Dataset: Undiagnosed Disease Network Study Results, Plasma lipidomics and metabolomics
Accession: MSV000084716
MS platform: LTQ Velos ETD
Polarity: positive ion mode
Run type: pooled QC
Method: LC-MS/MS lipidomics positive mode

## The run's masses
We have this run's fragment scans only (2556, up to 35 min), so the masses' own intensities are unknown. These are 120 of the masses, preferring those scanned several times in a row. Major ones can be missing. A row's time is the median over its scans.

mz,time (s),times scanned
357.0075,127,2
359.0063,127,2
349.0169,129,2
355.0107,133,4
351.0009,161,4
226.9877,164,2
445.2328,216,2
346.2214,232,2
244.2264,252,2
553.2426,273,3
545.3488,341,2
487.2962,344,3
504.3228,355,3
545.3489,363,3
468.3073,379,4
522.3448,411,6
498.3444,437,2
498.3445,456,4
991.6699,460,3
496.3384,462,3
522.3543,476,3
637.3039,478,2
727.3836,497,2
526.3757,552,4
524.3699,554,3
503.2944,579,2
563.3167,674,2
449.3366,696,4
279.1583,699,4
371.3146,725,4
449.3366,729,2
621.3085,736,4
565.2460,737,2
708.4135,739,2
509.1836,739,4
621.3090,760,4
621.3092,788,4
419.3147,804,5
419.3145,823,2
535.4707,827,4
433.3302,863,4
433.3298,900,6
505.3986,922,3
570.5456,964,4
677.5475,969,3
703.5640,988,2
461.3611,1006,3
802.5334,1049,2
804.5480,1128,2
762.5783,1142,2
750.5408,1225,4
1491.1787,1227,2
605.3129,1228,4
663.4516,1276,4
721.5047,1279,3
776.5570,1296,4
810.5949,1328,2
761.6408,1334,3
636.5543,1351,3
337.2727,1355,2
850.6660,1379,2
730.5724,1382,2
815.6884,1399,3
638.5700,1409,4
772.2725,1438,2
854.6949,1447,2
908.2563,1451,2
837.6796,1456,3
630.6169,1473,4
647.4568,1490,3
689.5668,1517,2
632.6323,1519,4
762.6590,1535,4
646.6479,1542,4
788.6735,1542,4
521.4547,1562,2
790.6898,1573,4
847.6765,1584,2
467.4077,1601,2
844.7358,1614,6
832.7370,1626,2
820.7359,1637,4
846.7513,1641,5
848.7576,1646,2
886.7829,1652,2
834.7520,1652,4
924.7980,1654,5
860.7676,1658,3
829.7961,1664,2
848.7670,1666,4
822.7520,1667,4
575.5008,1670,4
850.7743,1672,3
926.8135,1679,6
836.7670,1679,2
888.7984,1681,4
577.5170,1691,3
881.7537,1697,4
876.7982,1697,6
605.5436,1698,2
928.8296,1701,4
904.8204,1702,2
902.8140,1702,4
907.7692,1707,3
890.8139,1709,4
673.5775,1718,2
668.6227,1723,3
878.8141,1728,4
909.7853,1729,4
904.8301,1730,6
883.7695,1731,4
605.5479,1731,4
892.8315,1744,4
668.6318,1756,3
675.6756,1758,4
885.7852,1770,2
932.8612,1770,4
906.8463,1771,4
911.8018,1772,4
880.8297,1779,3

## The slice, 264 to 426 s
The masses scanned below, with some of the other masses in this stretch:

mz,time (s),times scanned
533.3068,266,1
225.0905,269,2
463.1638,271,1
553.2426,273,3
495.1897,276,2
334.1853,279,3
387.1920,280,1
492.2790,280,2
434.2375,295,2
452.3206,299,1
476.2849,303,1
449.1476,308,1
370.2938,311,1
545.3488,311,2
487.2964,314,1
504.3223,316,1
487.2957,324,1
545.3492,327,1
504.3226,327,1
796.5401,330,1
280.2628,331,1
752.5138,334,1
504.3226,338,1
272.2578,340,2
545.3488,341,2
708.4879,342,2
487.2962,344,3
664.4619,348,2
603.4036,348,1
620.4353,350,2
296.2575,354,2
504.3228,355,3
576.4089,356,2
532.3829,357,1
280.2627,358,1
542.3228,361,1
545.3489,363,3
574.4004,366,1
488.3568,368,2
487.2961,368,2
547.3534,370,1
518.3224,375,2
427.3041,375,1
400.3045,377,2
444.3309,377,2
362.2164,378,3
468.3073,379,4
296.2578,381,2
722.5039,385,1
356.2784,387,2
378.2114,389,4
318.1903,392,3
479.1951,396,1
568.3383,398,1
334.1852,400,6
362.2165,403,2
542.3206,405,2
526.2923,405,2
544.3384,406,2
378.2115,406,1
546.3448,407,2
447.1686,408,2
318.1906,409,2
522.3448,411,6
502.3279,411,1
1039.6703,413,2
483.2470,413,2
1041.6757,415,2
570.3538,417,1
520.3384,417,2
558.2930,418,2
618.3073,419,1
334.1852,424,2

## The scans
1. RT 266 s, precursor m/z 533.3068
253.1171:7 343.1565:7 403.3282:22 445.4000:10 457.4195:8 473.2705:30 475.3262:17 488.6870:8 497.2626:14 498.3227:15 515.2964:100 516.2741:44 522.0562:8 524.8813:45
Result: Tentative composition C28H46NaO8+.

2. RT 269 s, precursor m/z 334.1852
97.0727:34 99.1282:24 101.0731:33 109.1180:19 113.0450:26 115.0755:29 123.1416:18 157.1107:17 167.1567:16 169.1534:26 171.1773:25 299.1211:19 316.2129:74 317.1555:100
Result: Ion formula C15H28NO7+; adduct and structure open. A better scan would help confirm this.

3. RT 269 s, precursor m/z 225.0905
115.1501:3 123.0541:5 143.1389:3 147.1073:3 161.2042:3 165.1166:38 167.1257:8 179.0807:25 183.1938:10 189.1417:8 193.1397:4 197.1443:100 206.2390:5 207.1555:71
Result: Ion formula C15H13O2+; adduct and structure open. A better scan would help confirm this. Much of the strong signal is not assigned to this ion.

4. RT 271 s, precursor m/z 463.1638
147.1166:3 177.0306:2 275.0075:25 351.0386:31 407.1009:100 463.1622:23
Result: Neutral losses: C4H8 to 407.1009. Candidate ion formulas, none certain: C20H33O8P2+ 0.21.

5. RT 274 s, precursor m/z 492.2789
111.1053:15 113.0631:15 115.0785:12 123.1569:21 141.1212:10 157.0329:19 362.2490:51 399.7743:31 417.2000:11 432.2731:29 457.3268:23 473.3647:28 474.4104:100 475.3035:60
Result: Ion formula C23H42NO10+; adduct and structure open. A better scan would help confirm this.

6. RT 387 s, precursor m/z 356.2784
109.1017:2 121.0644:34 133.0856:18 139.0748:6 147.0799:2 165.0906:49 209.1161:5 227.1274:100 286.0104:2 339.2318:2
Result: [M+NH4]+ of C20H34O4; best candidate, uncertain: CC(C)(C)CC(C)(C)c1ccc(OCCOCCOCCO)cc1. (p = 0.65). Likely class: Benzene and substituted derivatives.
Peak assignments: 227.1274 = C12H19O4+; 165.0906 = C10H13O2+; 139.0748 = C8H11O2+; 121.0644 = C8H9O+
Possible structures for C20H34O4 [M+NH4]+ (probability): CC(C)(C)CC(C)(C)c1ccc(OCCOCCOCCO)cc1 (65%); CCCCCC(C)(C)c1ccc(OCCOCCOCCO)cc1 (6%); something else (29%)

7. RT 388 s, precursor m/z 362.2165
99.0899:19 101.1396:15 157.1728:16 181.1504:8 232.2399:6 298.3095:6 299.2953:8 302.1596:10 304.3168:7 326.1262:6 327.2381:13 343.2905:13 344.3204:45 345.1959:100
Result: Ion formula C17H32NO7+; adduct and structure open. A better scan would help confirm this.

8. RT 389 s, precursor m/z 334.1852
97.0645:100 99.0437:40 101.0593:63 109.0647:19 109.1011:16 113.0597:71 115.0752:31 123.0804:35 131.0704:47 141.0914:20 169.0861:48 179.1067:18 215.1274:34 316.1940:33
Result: Ion C15H28NO7+, likely [M+NH4]+ of C15H24O7; structure open. A better scan would help confirm this. (p = 0.74).
Peak assignments: 215.1274 = C11H19O4+; 179.1067 = C11H15O2+; 169.0861 = C9H13O3+; 141.0914 = C8H13O2+; 131.0704 = C6H11O3+; 123.0804 = C8H11O+; 115.0752 = C6H11O2+; 113.0597 = C6H9O2+; 109.1011 = C8H13+; 109.0647 = C7H9O+; 101.0593 = C5H9O2+; 99.0437 = C5H7O2+; 97.0645 = C6H9O+

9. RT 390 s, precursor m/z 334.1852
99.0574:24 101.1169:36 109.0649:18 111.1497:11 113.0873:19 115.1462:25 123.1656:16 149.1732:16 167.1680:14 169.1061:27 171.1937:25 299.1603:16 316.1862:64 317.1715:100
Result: Ion formula C15H28NO7+; adduct and structure open. A better scan would help confirm this. Much of the strong signal is not assigned to this ion.

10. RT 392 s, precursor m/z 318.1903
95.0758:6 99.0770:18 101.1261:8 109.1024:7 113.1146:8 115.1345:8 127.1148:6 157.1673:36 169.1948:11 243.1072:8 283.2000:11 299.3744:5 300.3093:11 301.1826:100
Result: Ion formula C15H28NO6+; adduct and structure open. A better scan would help confirm this. Much of the strong signal is not assigned to this ion.

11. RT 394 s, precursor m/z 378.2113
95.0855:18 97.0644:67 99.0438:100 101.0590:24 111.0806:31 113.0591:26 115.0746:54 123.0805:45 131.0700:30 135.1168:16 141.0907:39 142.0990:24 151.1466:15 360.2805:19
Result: Tentative composition C17H32NO8+. The call may need more than this one scan. (p = 0.60).
Peak assignments: 141.0907 = C8H13O2+; 135.1168 = C10H15+; 131.0700 = C6H11O3+; 123.0805 = C8H11O+; 115.0746 = C6H11O2+; 113.0591 = C6H9O2+; 111.0806 = C7H11O+; 101.0590 = C5H9O2+; 99.0438 = C5H7O2+; 97.0644 = C6H9O+; 95.0855 = C7H11+

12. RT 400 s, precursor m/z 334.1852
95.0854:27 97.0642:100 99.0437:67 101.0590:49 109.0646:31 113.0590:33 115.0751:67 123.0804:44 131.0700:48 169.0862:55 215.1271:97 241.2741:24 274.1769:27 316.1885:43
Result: Tentative composition C15H28NO7+. The call may need more than this one scan. (p = 0.80).
Peak assignments: 215.1271 = C11H19O4+; 169.0862 = C9H13O3+; 131.0700 = C6H11O3+; 123.0804 = C8H11O+; 115.0751 = C6H11O2+; 113.0590 = C6H9O2+; 109.0646 = C7H9O+; 101.0590 = C5H9O2+; 99.0437 = C5H7O2+; 97.0642 = C6H9O+; 95.0854 = C7H11+

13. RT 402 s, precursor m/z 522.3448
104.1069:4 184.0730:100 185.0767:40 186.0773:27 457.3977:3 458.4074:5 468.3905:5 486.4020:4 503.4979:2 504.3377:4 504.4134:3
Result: A weak lead: LPC 18:2, C26H50NO7P, [M+H]+. What was isolated is the M+2 isotope of that ion. (p = 0.70)

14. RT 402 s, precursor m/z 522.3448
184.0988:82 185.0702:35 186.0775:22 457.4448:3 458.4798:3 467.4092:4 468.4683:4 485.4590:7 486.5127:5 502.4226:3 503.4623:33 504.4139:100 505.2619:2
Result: Tentative composition C26H51NO7P+. What was isolated is the M+2 isotope of that ion.

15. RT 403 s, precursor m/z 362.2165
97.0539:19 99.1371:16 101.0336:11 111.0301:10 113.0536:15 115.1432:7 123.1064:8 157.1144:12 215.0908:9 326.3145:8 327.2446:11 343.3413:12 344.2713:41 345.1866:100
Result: Ion formula C17H32NO7+; adduct and structure open. A better scan would help confirm this.

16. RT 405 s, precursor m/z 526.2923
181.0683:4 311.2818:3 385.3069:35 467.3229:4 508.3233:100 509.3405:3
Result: Ion formula C27H45NO7P+; adduct and structure open. A better scan would help confirm this.

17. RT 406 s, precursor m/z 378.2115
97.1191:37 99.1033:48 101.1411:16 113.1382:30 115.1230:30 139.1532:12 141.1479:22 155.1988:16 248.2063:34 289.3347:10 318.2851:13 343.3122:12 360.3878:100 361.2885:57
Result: Fragments with one fitting formula: 115.1230 C6H15N2+.

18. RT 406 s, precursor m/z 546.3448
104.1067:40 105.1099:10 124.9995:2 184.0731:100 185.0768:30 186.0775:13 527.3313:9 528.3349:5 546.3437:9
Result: Tentative composition C28H51NO7P+. What was isolated is the M+2 isotope of that ion. (p = 0.51)

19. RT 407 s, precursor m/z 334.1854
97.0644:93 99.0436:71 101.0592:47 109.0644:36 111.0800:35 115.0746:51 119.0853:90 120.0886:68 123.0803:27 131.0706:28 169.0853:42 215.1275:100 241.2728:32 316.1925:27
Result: Tentative composition C15H28NO7+. A better scan would help confirm this. (p = 0.81).
Peak assignments: 215.1275 = C11H19O4+; 169.0853 = C9H13O3+; 131.0706 = C6H11O3+; 123.0803 = C8H11O+; 119.0853 = C9H11+; 115.0746 = C6H11O2+; 111.0800 = C7H11O+; 109.0644 = C7H9O+; 101.0592 = C5H9O2+; 99.0436 = C5H7O2+; 97.0644 = C6H9O+

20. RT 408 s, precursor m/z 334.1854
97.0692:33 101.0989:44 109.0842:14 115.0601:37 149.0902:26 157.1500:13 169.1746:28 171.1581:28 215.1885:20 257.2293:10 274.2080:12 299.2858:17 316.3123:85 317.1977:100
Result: Ion formula C15H28NO7+; adduct and structure open. A better scan would help confirm this.

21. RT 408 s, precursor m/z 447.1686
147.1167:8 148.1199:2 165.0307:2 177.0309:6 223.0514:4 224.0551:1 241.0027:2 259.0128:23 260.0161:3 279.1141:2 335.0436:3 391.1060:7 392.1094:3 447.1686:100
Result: Neutral losses: C4H8 to 391.1060. Fragments with one fitting formula: 147.1167 C11H15+.

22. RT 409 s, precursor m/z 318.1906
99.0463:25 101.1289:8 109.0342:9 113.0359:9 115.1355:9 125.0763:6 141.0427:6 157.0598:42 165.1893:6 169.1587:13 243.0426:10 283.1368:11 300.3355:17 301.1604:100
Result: Ion formula C15H28NO6+; adduct and structure open. A better scan would help confirm this.

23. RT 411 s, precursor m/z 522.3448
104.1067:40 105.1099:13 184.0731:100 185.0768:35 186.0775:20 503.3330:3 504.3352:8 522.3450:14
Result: Likely the lipid LPC 18:2 (C26H50NO7P, [M+H]+). What was isolated is the M+2 isotope of that ion. (p = 0.76)

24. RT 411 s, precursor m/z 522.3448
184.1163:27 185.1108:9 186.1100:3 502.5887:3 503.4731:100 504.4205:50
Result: Ion formula C26H51NO7P+; adduct and structure open. What was isolated is the M+2 isotope of that ion.

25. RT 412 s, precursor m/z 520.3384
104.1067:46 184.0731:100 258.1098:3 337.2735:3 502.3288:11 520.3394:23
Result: Lipid: LPC 18:2 (C26H50NO7P, [M+H]+).
Peak assignments: 520.3394 = C26H51NO7P+ (precursor); 502.3288 = C26H49NO6P+ loss of H2O; 184.0731 = C5H15NO4P+; 104.1067 = C5H14NO+

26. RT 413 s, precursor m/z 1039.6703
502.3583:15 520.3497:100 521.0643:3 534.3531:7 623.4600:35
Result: Elutes with scan 25, and the two masses fit one molecule, C26H50NO7P, as [M+H]+ there and [2M+H]+ here. So this ion is probably C52H101N2O14P2+.

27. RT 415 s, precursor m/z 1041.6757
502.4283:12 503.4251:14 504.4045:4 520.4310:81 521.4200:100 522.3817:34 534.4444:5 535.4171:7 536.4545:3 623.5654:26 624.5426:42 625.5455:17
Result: Tentative composition C52H101N2O14P2+. What was isolated is the M+2 isotope of that ion.

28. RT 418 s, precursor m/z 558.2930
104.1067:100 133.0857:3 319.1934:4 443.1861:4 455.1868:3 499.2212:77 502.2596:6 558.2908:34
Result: Appears at about the same time as scan 25, and the two masses fit one molecule, C26H50NO7P, as [M+H]+ there and [M+K]+ here. From this scan alone: Neutral losses: C3H9N to 499.2212. Fragments with one fitting formula: 104.1067 C5H14NO+.

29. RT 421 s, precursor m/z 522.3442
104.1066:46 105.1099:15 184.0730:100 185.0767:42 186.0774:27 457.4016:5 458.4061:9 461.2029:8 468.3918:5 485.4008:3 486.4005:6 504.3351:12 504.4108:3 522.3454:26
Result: Neutral losses: H2O to 504.3351. Fragments with one fitting formula: 104.1066 C5H14NO+.

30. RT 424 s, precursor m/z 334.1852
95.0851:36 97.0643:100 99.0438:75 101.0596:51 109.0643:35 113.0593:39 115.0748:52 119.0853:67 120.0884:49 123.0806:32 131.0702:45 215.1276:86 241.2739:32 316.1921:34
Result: Ion C15H28NO7+, likely [M+NH4]+ of C15H24O7; structure open. A better scan would help confirm this. (p = 0.75).
Peak assignments: 215.1276 = C11H19O4+; 131.0702 = C6H11O3+; 123.0806 = C8H11O+; 119.0853 = C9H11+; 115.0748 = C6H11O2+; 113.0593 = C6H9O2+; 109.0643 = C7H9O+; 101.0596 = C5H9O2+; 99.0438 = C5H7O2+; 97.0643 = C6H9O+; 95.0851 = C7H11+

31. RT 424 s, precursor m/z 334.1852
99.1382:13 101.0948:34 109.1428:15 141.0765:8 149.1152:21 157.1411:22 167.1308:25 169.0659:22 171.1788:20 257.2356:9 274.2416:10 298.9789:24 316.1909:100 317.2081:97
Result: Ion formula C15H28NO7+; adduct and structure open. A better scan would help confirm this.

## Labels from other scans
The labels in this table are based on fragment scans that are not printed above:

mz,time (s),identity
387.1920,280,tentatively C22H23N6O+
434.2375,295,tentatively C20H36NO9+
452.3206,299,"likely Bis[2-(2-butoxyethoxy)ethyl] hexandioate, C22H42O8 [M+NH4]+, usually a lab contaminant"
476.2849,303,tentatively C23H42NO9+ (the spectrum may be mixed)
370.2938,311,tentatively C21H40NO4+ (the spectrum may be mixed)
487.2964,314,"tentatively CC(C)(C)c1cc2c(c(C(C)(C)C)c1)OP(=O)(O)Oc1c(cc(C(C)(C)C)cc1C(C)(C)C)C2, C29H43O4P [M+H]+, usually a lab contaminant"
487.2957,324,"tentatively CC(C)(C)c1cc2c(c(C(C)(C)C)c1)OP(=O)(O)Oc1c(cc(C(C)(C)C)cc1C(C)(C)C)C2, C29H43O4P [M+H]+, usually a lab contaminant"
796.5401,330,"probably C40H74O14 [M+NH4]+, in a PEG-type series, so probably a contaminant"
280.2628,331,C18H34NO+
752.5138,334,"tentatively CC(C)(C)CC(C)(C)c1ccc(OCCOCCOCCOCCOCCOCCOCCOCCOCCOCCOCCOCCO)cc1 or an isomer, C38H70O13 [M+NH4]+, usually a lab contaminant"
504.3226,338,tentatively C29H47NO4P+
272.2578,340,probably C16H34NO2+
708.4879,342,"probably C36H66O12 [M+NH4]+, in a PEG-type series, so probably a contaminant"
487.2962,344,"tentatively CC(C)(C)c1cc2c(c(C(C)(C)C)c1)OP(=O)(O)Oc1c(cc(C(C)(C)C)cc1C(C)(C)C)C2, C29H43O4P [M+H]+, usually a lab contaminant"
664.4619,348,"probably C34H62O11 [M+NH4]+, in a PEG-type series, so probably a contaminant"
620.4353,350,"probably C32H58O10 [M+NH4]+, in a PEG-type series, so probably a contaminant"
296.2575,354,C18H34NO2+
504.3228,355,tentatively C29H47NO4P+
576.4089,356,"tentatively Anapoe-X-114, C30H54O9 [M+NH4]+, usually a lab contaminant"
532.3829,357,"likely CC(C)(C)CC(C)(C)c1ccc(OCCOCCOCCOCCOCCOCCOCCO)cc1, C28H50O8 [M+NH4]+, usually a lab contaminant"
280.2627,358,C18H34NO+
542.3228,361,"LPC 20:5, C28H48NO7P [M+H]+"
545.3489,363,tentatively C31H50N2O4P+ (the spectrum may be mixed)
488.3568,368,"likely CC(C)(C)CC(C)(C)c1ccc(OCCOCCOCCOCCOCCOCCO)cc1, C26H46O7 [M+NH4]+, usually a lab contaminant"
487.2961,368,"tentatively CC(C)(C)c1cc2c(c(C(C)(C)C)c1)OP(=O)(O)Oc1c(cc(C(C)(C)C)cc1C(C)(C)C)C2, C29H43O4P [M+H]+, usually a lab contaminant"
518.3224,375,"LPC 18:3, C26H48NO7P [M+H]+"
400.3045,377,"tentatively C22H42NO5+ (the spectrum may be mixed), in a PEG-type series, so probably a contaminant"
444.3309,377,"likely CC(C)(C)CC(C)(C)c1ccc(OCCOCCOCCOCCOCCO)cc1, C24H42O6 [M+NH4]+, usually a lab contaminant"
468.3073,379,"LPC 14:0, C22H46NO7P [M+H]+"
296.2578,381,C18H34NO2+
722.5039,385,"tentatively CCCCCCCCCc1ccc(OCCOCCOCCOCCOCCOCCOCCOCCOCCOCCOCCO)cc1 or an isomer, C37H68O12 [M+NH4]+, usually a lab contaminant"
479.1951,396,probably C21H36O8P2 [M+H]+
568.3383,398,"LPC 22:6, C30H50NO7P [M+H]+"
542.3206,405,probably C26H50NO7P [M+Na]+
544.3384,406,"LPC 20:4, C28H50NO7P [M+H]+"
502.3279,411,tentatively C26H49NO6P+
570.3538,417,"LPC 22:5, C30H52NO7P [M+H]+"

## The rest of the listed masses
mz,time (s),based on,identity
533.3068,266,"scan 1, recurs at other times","tentatively C28H46NaO8+ (perhaps background, or a peak's tail)"
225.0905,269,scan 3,probably C15H13O2+ (the spectrum may be mixed)
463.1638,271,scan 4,unlabelled
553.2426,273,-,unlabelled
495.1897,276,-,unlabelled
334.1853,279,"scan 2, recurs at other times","probably C15H28NO7+ (perhaps background, or a peak's tail)"
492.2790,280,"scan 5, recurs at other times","probably C23H42NO10+ (perhaps background, or a peak's tail)"
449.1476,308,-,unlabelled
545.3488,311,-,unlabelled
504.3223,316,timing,"probably [M+NH4]+ of the molecule that gives 487.2964 (C29H43O4P), usually a lab contaminant"
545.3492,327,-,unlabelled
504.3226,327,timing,"probably [M+NH4]+ of the molecule that gives 487.2957 (C29H43O4P), usually a lab contaminant"
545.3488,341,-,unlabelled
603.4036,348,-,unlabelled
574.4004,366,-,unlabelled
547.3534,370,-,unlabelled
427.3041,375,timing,"probably [M+H]+ of the molecule that gives 444.3309 (likely CC(C)(C)CC(C)(C)c1ccc(OCCOCCOCCOCCOCCO)cc1), usually a lab contaminant"
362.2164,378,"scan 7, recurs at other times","probably C17H32NO7+ (perhaps background, or a peak's tail)"
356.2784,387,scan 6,"tentatively CC(C)(C)CC(C)(C)c1ccc(OCCOCCOCCO)cc1, C20H34O4 [M+NH4]+, usually a lab contaminant"
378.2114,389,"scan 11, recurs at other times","tentatively C17H32NO8+ (perhaps background, or a peak's tail)"
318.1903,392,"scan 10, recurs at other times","probably C15H28NO6+ (the spectrum may be mixed) (perhaps background, or a peak's tail)"
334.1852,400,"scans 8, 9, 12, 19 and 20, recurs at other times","probably C15H24O7 [M+NH4]+ (perhaps background, or a peak's tail)"
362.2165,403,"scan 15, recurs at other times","probably C17H32NO7+ (perhaps background, or a peak's tail)"
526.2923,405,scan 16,probably C27H45NO7P+
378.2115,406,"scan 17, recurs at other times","unlabelled (perhaps background, or a peak's tail)"
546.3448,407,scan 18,perhaps an isotope peak of C28H51NO7P+
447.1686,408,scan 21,unlabelled
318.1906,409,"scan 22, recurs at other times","probably C15H28NO6+ (perhaps background, or a peak's tail)"
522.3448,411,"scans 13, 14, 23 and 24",perhaps an isotope peak of C26H51NO7P+
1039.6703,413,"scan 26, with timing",probably [2M+H]+ of the molecule that gives 520.3384 (LPC 18:2)
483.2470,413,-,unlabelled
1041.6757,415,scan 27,perhaps an isotope peak of C52H101N2O14P2+
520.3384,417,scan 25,"LPC 18:2, C26H50NO7P [M+H]+"
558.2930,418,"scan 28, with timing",probably [M+K]+ of the molecule that gives 520.3384 (LPC 18:2)
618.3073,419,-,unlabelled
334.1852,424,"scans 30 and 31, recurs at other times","probably C15H24O7 [M+NH4]+ (perhaps background, or a peak's tail)"

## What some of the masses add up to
- At 314 s, 2 masses probably come from one molecule, tentatively CC(C)(C)c1cc2c(c(C(C)(C)C)c1)OP(=O)(O)Oc1c(cc(C(C)(C)C)cc1C(C)(C)C)C2 (C29H43O4P), usually a lab contaminant: 487.2964 [M+H]+ and 504.3223 [M+NH4]+.
- At 324 s, 2 masses probably come from one molecule, tentatively CC(C)(C)c1cc2c(c(C(C)(C)C)c1)OP(=O)(O)Oc1c(cc(C(C)(C)C)cc1C(C)(C)C)C2 (C29H43O4P), usually a lab contaminant: 487.2957 [M+H]+ and 504.3226 [M+NH4]+.
- At 377 s, 2 masses probably come from one molecule, likely CC(C)(C)CC(C)(C)c1ccc(OCCOCCOCCOCCOCCO)cc1 (C24H42O6), usually a lab contaminant: 444.3309 [M+NH4]+ and 427.3041 [M+H]+.
- At 417 s, 3 masses probably come from one molecule, LPC 18:2 (C26H50NO7P): 520.3384 [M+H]+, 558.2930 [M+K]+ and 1039.6703 [2M+H]+.